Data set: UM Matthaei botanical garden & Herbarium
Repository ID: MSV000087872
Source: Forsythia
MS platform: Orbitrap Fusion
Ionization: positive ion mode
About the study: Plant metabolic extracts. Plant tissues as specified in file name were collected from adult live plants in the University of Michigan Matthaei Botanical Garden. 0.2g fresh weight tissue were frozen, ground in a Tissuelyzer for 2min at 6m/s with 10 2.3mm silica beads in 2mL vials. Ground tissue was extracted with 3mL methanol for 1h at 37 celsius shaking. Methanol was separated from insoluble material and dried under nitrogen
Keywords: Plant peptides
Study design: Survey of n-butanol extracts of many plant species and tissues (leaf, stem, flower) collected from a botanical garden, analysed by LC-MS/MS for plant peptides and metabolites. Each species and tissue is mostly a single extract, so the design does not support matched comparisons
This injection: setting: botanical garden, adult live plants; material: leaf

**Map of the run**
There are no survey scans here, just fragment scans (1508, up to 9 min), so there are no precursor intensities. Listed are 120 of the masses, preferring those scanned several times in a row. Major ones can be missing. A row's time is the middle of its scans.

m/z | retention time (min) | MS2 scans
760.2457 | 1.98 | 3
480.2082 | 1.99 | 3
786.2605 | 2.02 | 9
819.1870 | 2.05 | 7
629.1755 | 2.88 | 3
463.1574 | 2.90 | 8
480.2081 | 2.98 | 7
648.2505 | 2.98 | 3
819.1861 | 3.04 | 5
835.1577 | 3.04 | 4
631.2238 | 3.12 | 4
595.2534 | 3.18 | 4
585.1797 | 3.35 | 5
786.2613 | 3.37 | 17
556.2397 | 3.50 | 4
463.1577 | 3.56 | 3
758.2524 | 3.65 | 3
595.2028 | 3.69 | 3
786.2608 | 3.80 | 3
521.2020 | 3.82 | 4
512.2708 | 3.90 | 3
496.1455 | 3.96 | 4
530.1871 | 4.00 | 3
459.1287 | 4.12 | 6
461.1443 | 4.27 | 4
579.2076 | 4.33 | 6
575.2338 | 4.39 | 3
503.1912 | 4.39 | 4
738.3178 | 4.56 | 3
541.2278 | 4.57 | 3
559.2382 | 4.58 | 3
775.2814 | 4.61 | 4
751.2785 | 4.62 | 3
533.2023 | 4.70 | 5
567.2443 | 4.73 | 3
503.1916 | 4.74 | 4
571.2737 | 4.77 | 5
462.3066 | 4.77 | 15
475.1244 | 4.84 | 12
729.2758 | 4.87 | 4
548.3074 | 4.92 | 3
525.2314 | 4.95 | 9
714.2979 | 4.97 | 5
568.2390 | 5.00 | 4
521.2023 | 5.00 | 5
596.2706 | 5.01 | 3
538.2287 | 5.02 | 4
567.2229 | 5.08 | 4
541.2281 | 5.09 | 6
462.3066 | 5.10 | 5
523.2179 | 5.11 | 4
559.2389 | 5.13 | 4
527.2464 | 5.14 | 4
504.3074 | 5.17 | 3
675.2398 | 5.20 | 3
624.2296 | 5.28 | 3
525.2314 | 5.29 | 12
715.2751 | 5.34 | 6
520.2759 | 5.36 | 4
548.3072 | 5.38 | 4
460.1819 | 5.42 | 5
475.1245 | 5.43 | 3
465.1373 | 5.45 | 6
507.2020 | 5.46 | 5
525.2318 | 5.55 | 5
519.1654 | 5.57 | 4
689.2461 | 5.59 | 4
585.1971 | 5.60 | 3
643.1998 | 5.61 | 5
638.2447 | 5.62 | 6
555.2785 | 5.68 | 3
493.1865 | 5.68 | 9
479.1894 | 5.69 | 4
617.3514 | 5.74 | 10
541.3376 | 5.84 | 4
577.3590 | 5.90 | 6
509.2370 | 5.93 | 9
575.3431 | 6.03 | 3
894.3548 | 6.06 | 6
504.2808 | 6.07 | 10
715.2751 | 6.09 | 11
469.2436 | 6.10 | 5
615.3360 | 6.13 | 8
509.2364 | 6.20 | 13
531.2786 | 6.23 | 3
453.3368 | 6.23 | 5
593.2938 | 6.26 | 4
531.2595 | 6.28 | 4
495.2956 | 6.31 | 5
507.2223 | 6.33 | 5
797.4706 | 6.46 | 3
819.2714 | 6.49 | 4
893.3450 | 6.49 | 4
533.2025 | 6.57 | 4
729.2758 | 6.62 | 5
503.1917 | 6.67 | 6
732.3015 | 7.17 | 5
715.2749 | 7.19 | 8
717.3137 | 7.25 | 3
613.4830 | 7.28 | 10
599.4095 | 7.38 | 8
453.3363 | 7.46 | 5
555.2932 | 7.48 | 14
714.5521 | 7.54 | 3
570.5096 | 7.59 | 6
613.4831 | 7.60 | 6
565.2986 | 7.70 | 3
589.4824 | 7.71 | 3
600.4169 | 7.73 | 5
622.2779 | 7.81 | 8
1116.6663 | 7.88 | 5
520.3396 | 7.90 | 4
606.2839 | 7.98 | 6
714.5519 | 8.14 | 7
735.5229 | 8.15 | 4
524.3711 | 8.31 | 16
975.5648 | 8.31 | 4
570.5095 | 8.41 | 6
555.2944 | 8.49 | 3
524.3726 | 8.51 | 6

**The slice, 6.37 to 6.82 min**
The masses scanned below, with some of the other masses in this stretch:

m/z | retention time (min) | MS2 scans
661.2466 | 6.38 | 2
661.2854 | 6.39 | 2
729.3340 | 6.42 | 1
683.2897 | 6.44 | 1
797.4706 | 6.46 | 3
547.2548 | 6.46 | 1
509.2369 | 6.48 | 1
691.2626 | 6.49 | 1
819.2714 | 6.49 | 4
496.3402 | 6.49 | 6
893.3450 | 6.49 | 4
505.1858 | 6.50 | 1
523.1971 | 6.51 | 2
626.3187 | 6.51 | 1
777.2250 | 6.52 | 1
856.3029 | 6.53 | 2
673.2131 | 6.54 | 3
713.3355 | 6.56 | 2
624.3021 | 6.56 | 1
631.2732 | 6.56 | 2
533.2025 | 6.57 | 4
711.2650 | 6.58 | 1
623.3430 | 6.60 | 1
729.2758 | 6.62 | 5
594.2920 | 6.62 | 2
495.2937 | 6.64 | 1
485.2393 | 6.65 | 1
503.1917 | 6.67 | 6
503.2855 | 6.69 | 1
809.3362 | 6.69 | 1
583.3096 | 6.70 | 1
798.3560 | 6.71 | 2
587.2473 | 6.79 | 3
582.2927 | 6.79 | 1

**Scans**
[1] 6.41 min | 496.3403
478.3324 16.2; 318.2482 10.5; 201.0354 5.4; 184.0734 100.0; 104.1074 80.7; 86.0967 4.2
[M+H]+ of LPC 16:0, C24H50NO7P (rule-based lipid annotation).
Assigned peaks: 478.3324 C24H49NO6P+ (H2O lost); 184.0734 C5H15NO4P+; 104.1074 C5H14NO+; 86.0967 C5H12N+

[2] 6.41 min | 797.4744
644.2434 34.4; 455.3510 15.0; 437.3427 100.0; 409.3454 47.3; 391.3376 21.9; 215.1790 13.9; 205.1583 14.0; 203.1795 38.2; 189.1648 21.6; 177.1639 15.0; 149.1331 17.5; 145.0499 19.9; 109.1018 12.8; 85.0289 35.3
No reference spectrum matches. No confident formula. By mass alone: 149.1331 C11H17+, 109.1018 C8H13+, 85.0289 C4H5O2+.

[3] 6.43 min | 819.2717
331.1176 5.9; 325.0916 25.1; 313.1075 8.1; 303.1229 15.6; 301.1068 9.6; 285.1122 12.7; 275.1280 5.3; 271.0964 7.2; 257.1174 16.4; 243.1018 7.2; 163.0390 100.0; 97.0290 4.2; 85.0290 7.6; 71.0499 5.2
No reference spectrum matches. No confident formula. By mass alone: 85.0290 C4H5O2+, 71.0499 C4H7O+.

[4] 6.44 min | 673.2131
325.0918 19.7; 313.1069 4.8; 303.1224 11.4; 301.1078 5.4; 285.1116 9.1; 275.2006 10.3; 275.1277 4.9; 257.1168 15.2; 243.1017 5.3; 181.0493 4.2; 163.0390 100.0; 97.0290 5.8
Tentative composition C33H37O15+.
Assigned peaks: 325.0918 C15H17O8+; 313.1069 C18H17O5+; 303.1224 C17H19O5+; 301.1078 C17H17O5+; 275.2006 C18H27O2+; 275.1277 C16H19O4+; 243.1017 C15H15O3+; 181.0493 C9H9O4+; 163.0390 C9H7O3+; 97.0290 C5H5O2+

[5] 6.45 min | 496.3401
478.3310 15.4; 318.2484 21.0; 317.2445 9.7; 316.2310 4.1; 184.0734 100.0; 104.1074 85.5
Lipid: LPC 16:0 (C24H50NO7P, [M+H]+).
Assigned peaks: 478.3310 C24H49NO6P+ (H2O lost); 184.0734 C5H15NO4P+; 104.1074 C5H14NO+

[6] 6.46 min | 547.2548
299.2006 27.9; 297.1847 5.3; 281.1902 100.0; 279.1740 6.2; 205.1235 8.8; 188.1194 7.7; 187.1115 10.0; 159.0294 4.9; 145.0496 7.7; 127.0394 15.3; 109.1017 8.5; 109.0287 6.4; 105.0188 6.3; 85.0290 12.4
Composition C29H39O10+; not identified further. Class: Prenol lipids.
Assigned peaks: 299.2006 C20H27O2+; 297.1847 C20H25O2+; 281.1902 C20H25O+; 205.1235 C13H17O2+; 187.1115 C13H15O+; 159.0294 C6H7O5+; 145.0496 C6H9O4+; 127.0394 C6H7O3+; 109.1017 C8H13+; 109.0287 C6H5O2+; 105.0188 C3H5O4+; 85.0290 C4H5O2+

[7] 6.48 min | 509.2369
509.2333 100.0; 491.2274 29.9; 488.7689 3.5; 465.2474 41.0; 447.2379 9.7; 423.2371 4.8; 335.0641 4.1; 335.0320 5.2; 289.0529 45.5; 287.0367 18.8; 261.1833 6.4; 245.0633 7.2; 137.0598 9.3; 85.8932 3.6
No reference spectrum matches. Ranked ion formulas (unconfirmed): C25H32F3N4O4+ 0.10. Losses from the precursor: H2O to 491.2274, CO2 to 465.2474, C3H2O3 to 423.2371.

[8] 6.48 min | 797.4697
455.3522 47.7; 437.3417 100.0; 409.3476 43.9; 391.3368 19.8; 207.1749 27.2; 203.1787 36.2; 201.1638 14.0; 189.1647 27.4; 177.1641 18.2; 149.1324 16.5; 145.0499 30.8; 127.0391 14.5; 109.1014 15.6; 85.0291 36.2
Ion C42H69O14+, likely [M+H]+ of C42H68O14; structure open. Class: Prenol lipids.
Assigned peaks: 455.3522 C30H47O3+; 437.3417 C30H45O2+; 409.3476 C29H45O+; 391.3368 C29H43+; 207.1749 C14H23O+; 201.1638 C15H21+; 189.1647 C14H21+; 177.1641 C13H21+; 149.1324 C11H17+; 145.0499 C6H9O4+; 127.0391 C6H7O3+; 109.1014 C8H13+; 85.0291 C4H5O2+

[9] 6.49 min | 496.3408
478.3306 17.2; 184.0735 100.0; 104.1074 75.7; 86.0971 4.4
Level 3: LPC 16:0 | C24H50NO7P | [M+H]+. The spectrum gives chain length, not branching or attachment site.
Assigned peaks: 478.3306 C24H49NO6P+ (H2O lost); 184.0735 C5H15NO4P+; 104.1074 C5H14NO+; 86.0971 C5H12N+

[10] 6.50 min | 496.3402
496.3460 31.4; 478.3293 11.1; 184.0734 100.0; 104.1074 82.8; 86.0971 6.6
Lipid: LPC 16:0 (C24H50NO7P, [M+H]+).
Assigned peaks: 496.3460 C24H51NO7P+ (precursor); 478.3293 C24H49NO6P+ (H2O lost); 184.0734 C5H15NO4P+; 104.1074 C5H14NO+; 86.0971 C5H12N+

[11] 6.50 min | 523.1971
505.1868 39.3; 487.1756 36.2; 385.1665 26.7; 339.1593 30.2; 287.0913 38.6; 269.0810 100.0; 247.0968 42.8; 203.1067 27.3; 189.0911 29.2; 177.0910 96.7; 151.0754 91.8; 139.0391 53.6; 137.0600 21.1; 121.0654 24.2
Composition C29H31O9+; not identified further. Class: Furanoid lignans.
Assigned peaks: 505.1868 C29H29O8+ (H2O lost); 487.1756 C29H27O7+ (2 H2O lost); 385.1665 C22H25O6+; 339.1593 C21H23O4+; 287.0913 C16H15O5+; 269.0810 C16H13O4+; 247.0968 C14H15O4+; 203.1067 C13H15O2+; 189.0911 C12H13O2+; 177.0910 C11H13O2+; 151.0754 C9H11O2+; 139.0391 C7H7O3+; 137.0600 C8H9O2+; 121.0654 C8H9O+

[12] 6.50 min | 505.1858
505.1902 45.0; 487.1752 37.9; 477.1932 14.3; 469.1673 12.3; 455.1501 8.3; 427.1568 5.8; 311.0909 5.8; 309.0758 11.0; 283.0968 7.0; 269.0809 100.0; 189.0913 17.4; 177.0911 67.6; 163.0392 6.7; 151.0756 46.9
Tentative composition C29H29O8+.
Assigned peaks: 505.1902 C29H29O8+ (precursor); 487.1752 C29H27O7+ (H2O lost); 477.1932 C28H29O7+ (CO lost); 469.1673 C29H25O6+ (2 H2O lost); 455.1501 C28H23O6+; 427.1568 C27H23O5+ (C2H6O3 lost); 309.0758 C18H13O5+; 283.0968 C17H15O4+; 269.0809 C16H13O4+; 189.0913 C12H13O2+; 177.0911 C11H13O2+; 163.0392 C9H7O3+; 151.0756 C9H11O2+

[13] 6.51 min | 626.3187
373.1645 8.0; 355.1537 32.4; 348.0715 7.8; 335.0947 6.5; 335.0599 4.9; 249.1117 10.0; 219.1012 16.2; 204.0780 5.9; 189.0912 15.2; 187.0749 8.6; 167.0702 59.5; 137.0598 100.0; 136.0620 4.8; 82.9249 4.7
Ion C31H48NO12+, likely [M+NH4]+ of C31H44O12; structure open. Class: Lignan glycosides.
Assigned peaks: 373.1645 C21H25O6+; 189.0912 C12H13O2+; 167.0702 C9H11O3+; 137.0598 C8H9O2+

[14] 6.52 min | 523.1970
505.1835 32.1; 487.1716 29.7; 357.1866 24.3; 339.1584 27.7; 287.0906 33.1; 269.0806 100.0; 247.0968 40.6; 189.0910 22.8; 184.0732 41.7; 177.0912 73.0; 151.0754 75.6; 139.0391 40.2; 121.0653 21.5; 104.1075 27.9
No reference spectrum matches. Ranked ion formulas (unconfirmed): C30H27N4O5+ 0.12. By mass alone: 139.0391 C7H7O3+, 121.0653 C8H9O+, 104.1075 C5H14NO+. Possible markers: 104.1075 (choline).

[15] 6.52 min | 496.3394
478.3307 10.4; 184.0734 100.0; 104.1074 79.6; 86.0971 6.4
Lipid: LPC 16:0 (C24H50NO7P, [M+H]+). Branching and the place of the chain on the backbone are not determined.
Assigned peaks: 478.3307 C24H49NO6P+ (H2O lost); 184.0734 C5H15NO4P+; 104.1074 C5H14NO+; 86.0971 C5H12N+

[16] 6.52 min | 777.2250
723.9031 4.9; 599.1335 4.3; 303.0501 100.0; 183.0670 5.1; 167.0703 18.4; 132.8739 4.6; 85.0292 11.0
Ion C36H41O19+, likely [M+H]+ of C36H40O19; structure open. Class: Flavonoids.
Ranked candidates for C36H40O19 [M+H]+: COc1cc(COC2C(OCC3OC(Oc4c(-c5ccc(O)c(O)c5)oc5cc(O)cc(O)c5c4=O)C(O)C(O)C3O)OC(C)C(O)C2O)cc(OC)c1O (46%); not listed (54%)
Assigned peaks: 303.0501 C15H11O7+; 167.0703 C9H11O3+; 85.0292 C4H5O2+

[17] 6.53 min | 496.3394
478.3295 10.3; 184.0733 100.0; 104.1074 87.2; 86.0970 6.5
lysophosphatidylcholine; LPC 16:0; C24H50NO7P; [M+H]+. Branching and the place of the chain on the backbone are not determined.
Assigned peaks: 478.3295 C24H49NO6P+ (H2O lost); 184.0733 C5H15NO4P+; 104.1074 C5H14NO+; 86.0970 C5H12N+

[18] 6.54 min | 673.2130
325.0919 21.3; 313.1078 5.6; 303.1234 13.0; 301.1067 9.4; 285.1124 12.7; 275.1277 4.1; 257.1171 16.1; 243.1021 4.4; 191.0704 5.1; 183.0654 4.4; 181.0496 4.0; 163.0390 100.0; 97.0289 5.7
Tentative composition C33H37O15+.
Assigned peaks: 325.0919 C15H17O8+; 313.1078 C18H17O5+; 303.1234 C17H19O5+; 285.1124 C17H17O4+; 275.1277 C16H19O4+; 257.1171 C16H17O3+; 243.1021 C15H15O3+; 191.0704 C11H11O3+; 183.0654 C9H11O4+; 181.0496 C9H9O4+; 163.0390 C9H7O3+; 97.0289 C5H5O2+

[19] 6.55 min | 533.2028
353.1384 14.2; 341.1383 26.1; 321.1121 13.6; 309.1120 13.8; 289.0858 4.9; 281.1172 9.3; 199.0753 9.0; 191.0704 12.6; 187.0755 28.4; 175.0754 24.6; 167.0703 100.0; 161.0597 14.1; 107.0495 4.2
Tentatively COc1cc(C2Oc3c(OC)cc(C=CCO)cc3C2COC2OC(CO)C(O)C(O)C2O)cc(OC)c1O or a related isomer (C27H34O12, [M+H-H2O]+). Class: 2-arylbenzofuran flavonoids.
Assigned peaks: 353.1384 C21H21O5+; 341.1383 C20H21O5+; 321.1121 C20H17O4+; 309.1120 C19H17O4+; 289.0858 C19H13O3+; 281.1172 C18H17O3+; 199.0753 C13H11O2+; 191.0704 C11H11O3+; 187.0755 C12H11O2+; 175.0754 C11H11O2+; 167.0703 C9H11O3+; 161.0597 C10H9O2+; 107.0495 C7H7O+

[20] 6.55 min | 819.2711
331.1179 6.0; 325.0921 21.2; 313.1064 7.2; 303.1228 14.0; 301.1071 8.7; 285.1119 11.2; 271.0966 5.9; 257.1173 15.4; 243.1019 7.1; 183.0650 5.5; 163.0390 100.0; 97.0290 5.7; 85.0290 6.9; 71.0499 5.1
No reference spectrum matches. No confident formula. By mass alone: 97.0290 C5H5O2+, 85.0290 C4H5O2+, 71.0499 C4H7O+.

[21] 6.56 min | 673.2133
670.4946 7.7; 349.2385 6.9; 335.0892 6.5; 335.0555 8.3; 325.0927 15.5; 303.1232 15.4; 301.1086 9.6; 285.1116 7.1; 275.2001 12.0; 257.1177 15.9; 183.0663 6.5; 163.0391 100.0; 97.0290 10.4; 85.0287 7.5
Tentative composition C33H37O15+.
Assigned peaks: 335.0555 C19H11O6+; 325.0927 C15H17O8+; 303.1232 C17H19O5+; 301.1086 C17H17O5+; 257.1177 C16H17O3+; 183.0663 C9H11O4+; 163.0391 C9H7O3+; 97.0290 C5H5O2+; 85.0287 C4H5O2+

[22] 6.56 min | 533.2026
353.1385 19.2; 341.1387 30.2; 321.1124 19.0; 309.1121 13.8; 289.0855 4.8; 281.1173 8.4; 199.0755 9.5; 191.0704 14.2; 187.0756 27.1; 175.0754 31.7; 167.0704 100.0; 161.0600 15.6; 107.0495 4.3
Tentatively COc1cc(C2Oc3c(OC)cc(C=CCO)cc3C2COC2OC(CO)C(O)C(O)C2O)cc(OC)c1O or a related isomer (C27H34O12, [M+H-H2O]+). Class: 2-arylbenzofuran flavonoids.
Assigned peaks: 353.1385 C21H21O5+; 341.1387 C20H21O5+; 321.1124 C20H17O4+; 309.1121 C19H17O4+; 281.1173 C18H17O3+; 199.0755 C13H11O2+; 191.0704 C11H11O3+; 187.0756 C12H11O2+; 175.0754 C11H11O2+; 167.0704 C9H11O3+; 161.0600 C10H9O2+; 107.0495 C7H7O+

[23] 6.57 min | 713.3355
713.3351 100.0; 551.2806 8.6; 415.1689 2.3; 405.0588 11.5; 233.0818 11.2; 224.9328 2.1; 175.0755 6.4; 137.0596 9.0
Tentative composition C33H54NaO15+. Another ion of the same compound would help confirm this.
Assigned peaks: 713.3351 C33H54NaO15+ (precursor); 233.0818 C13H13O4+; 175.0755 C11H11O2+; 137.0596 C8H9O2+

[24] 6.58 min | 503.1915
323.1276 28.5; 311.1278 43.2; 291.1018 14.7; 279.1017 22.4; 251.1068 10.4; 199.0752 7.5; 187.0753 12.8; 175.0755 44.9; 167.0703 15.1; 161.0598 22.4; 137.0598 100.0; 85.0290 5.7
Composition C26H31O10+; not identified further.
Assigned peaks: 323.1276 C20H19O4+; 311.1278 C19H19O4+; 291.1018 C19H15O3+; 279.1017 C18H15O3+; 251.1068 C17H15O2+; 199.0752 C13H11O2+; 187.0753 C12H11O2+; 175.0755 C11H11O2+; 167.0703 C9H11O3+; 161.0598 C10H9O2+; 137.0598 C8H9O2+; 85.0290 C4H5O2+

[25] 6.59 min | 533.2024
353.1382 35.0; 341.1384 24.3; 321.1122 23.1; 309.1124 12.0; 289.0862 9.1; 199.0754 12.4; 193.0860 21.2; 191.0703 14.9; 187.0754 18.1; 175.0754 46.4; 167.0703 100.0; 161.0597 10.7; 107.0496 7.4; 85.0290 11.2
Tentatively COc1cc(C2Oc3c(OC)cc(C=CCO)cc3C2COC2OC(CO)C(O)C(O)C2O)cc(OC)c1O or a related isomer (C27H34O12, [M+H-H2O]+). Class: 2-arylbenzofuran flavonoids.
Assigned peaks: 353.1382 C21H21O5+; 341.1384 C20H21O5+; 321.1122 C20H17O4+; 309.1124 C19H17O4+; 289.0862 C19H13O3+; 199.0754 C13H11O2+; 193.0860 C11H13O3+; 191.0703 C11H11O3+; 187.0754 C12H11O2+; 175.0754 C11H11O2+; 167.0703 C9H11O3+; 161.0597 C10H9O2+; 107.0496 C7H7O+; 85.0290 C4H5O2+

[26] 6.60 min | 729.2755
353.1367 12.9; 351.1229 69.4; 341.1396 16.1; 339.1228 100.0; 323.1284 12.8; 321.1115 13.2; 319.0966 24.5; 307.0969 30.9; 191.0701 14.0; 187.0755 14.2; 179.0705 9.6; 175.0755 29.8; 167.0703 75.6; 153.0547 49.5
Composition C37H45O15+; not identified further.
Assigned peaks: 351.1229 C21H19O5+; 341.1396 C20H21O5+; 339.1228 C20H19O5+; 323.1284 C20H19O4+; 319.0966 C20H15O4+; 307.0969 C19H15O4+; 191.0701 C11H11O3+; 187.0755 C12H11O2+; 179.0705 C10H11O3+; 175.0755 C11H11O2+; 167.0703 C9H11O3+; 153.0547 C8H9O3+

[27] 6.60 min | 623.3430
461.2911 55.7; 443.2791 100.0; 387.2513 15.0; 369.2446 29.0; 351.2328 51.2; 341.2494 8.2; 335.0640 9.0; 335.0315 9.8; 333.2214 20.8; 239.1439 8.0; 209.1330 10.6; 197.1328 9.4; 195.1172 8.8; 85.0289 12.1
Composition C33H51O11+; not identified further.
Assigned peaks: 461.2911 C27H41O6+; 443.2791 C27H39O5+; 369.2446 C24H33O3+; 351.2328 C24H31O2+; 341.2494 C23H33O2+; 333.2214 C24H29O+; 239.1439 C17H19O+; 209.1330 C16H17+; 197.1328 C15H17+; 195.1172 C15H15+; 85.0289 C4H5O2+

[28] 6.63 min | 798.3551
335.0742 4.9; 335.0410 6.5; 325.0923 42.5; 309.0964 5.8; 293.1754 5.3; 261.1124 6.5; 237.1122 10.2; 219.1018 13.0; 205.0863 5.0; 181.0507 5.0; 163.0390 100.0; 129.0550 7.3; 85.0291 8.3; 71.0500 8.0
Ion C38H56NO17+, likely [M+NH4]+ of C38H52O17; structure open.
Assigned peaks: 335.0410 C15H11O9+; 325.0923 C15H17O8+; 293.1754 C17H25O4+; 261.1124 C15H17O4+; 237.1122 C13H17O4+; 219.1018 C13H15O3+; 205.0863 C12H13O3+; 181.0507 C9H9O4+; 163.0390 C9H7O3+; 129.0550 C6H9O3+; 85.0291 C4H5O2+; 71.0500 C4H7O+

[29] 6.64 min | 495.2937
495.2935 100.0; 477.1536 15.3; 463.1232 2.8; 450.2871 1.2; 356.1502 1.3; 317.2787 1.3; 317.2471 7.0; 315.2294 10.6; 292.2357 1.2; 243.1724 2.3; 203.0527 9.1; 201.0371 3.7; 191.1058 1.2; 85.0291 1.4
Tentative composition C25H44NaO8+.
Assigned peaks: 495.2935 C25H44NaO8+ (precursor); 317.2471 C19H34NaO2+; 315.2294 C19H32NaO2+; 243.1724 C15H24NaO+; 203.0527 C6H12NaO6+; 201.0371 C6H10NaO6+; 191.1058 C10H16NaO2+; 85.0291 C4H5O2+

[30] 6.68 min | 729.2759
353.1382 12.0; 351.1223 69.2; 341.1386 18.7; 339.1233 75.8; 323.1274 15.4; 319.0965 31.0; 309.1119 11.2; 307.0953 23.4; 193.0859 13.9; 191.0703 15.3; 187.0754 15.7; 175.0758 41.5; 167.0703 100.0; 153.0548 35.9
Ion C37H45O15+, likely [M+H]+ of C37H44O15; structure open.
Assigned peaks: 353.1382 C21H21O5+; 341.1386 C20H21O5+; 339.1233 C20H19O5+; 319.0965 C20H15O4+; 309.1119 C19H17O4+; 193.0859 C11H13O3+; 191.0703 C11H11O3+; 187.0754 C12H11O2+; 175.0758 C11H11O2+; 167.0703 C9H11O3+; 153.0548 C8H9O3+

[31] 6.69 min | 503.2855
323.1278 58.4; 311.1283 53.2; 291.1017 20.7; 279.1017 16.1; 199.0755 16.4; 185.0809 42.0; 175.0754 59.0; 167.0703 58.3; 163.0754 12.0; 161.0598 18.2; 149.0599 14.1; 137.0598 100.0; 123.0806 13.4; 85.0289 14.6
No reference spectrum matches. No confident formula. By mass alone: 123.0806 C8H11O+, 85.0289 C4H5O2+.

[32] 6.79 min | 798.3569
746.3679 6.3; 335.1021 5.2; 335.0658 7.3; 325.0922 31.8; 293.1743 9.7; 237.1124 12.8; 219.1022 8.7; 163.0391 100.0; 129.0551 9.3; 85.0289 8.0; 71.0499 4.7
Ion C38H56NO17+, likely [M+NH4]+ of C38H52O17; structure open.
Assigned peaks: 325.0922 C15H17O8+; 237.1124 C13H17O4+; 219.1022 C13H15O3+; 163.0391 C9H7O3+; 129.0551 C6H9O3+; 85.0289 C4H5O2+; 71.0499 C4H7O+

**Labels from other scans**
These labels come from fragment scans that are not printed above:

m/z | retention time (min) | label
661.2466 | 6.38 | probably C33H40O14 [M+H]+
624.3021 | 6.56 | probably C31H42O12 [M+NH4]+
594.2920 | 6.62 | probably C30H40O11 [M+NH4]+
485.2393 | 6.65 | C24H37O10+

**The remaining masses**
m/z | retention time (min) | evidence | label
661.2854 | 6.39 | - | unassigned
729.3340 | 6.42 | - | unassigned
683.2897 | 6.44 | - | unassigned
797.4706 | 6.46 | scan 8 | probably C42H68O14 [M+H]+
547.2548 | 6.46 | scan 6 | C29H39O10+
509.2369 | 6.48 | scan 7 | unassigned
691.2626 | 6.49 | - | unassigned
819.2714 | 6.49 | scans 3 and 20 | unassigned
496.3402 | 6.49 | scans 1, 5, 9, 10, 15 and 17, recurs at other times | LPC 16:0, C24H50NO7P [M+H]+ (perhaps background, or a peak's tail)
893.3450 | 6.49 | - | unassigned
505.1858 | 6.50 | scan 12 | tentatively C29H29O8+
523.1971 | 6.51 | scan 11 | C29H31O9+
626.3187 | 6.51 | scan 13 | probably C31H44O12 [M+NH4]+
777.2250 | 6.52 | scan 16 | probably C36H40O19 [M+H]+
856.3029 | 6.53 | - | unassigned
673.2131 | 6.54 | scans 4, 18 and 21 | tentatively C33H37O15+
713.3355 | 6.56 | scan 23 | tentatively C33H54NaO15+
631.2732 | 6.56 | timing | probably [M+Na]+ of the molecule that gives 626.3187 (C31H44O12)
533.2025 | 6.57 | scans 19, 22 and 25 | tentatively COc1cc(C2Oc3c(OC)cc(C=CCO)cc3C2COC2OC(CO)C(O)C(O)C2O)cc(OC)c1O or an isomer, C27H34O12 [M+H-H2O]+
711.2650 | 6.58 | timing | probably [M+H-H2O]+ of the molecule that gives 729.2758 (C37H44O15)
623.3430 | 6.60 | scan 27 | C33H51O11+
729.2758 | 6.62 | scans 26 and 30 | probably C37H44O15 [M+H]+
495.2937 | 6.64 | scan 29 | tentatively C25H44NaO8+
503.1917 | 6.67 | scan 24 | C26H31O10+
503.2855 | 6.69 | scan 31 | unassigned
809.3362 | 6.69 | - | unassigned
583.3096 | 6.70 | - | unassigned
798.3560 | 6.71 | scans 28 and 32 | probably C38H52O17 [M+NH4]+
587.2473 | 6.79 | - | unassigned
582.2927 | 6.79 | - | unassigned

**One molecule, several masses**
- At 6.51 min, 2 masses probably come from one molecule, C31H44O12: 626.3187 [M+NH4]+ and 631.2732 [M+Na]+.
- At 6.62 min, 2 masses probably come from one molecule, C37H44O15: 729.2758 [M+H]+ and 711.2650 [M+H-H2O]+.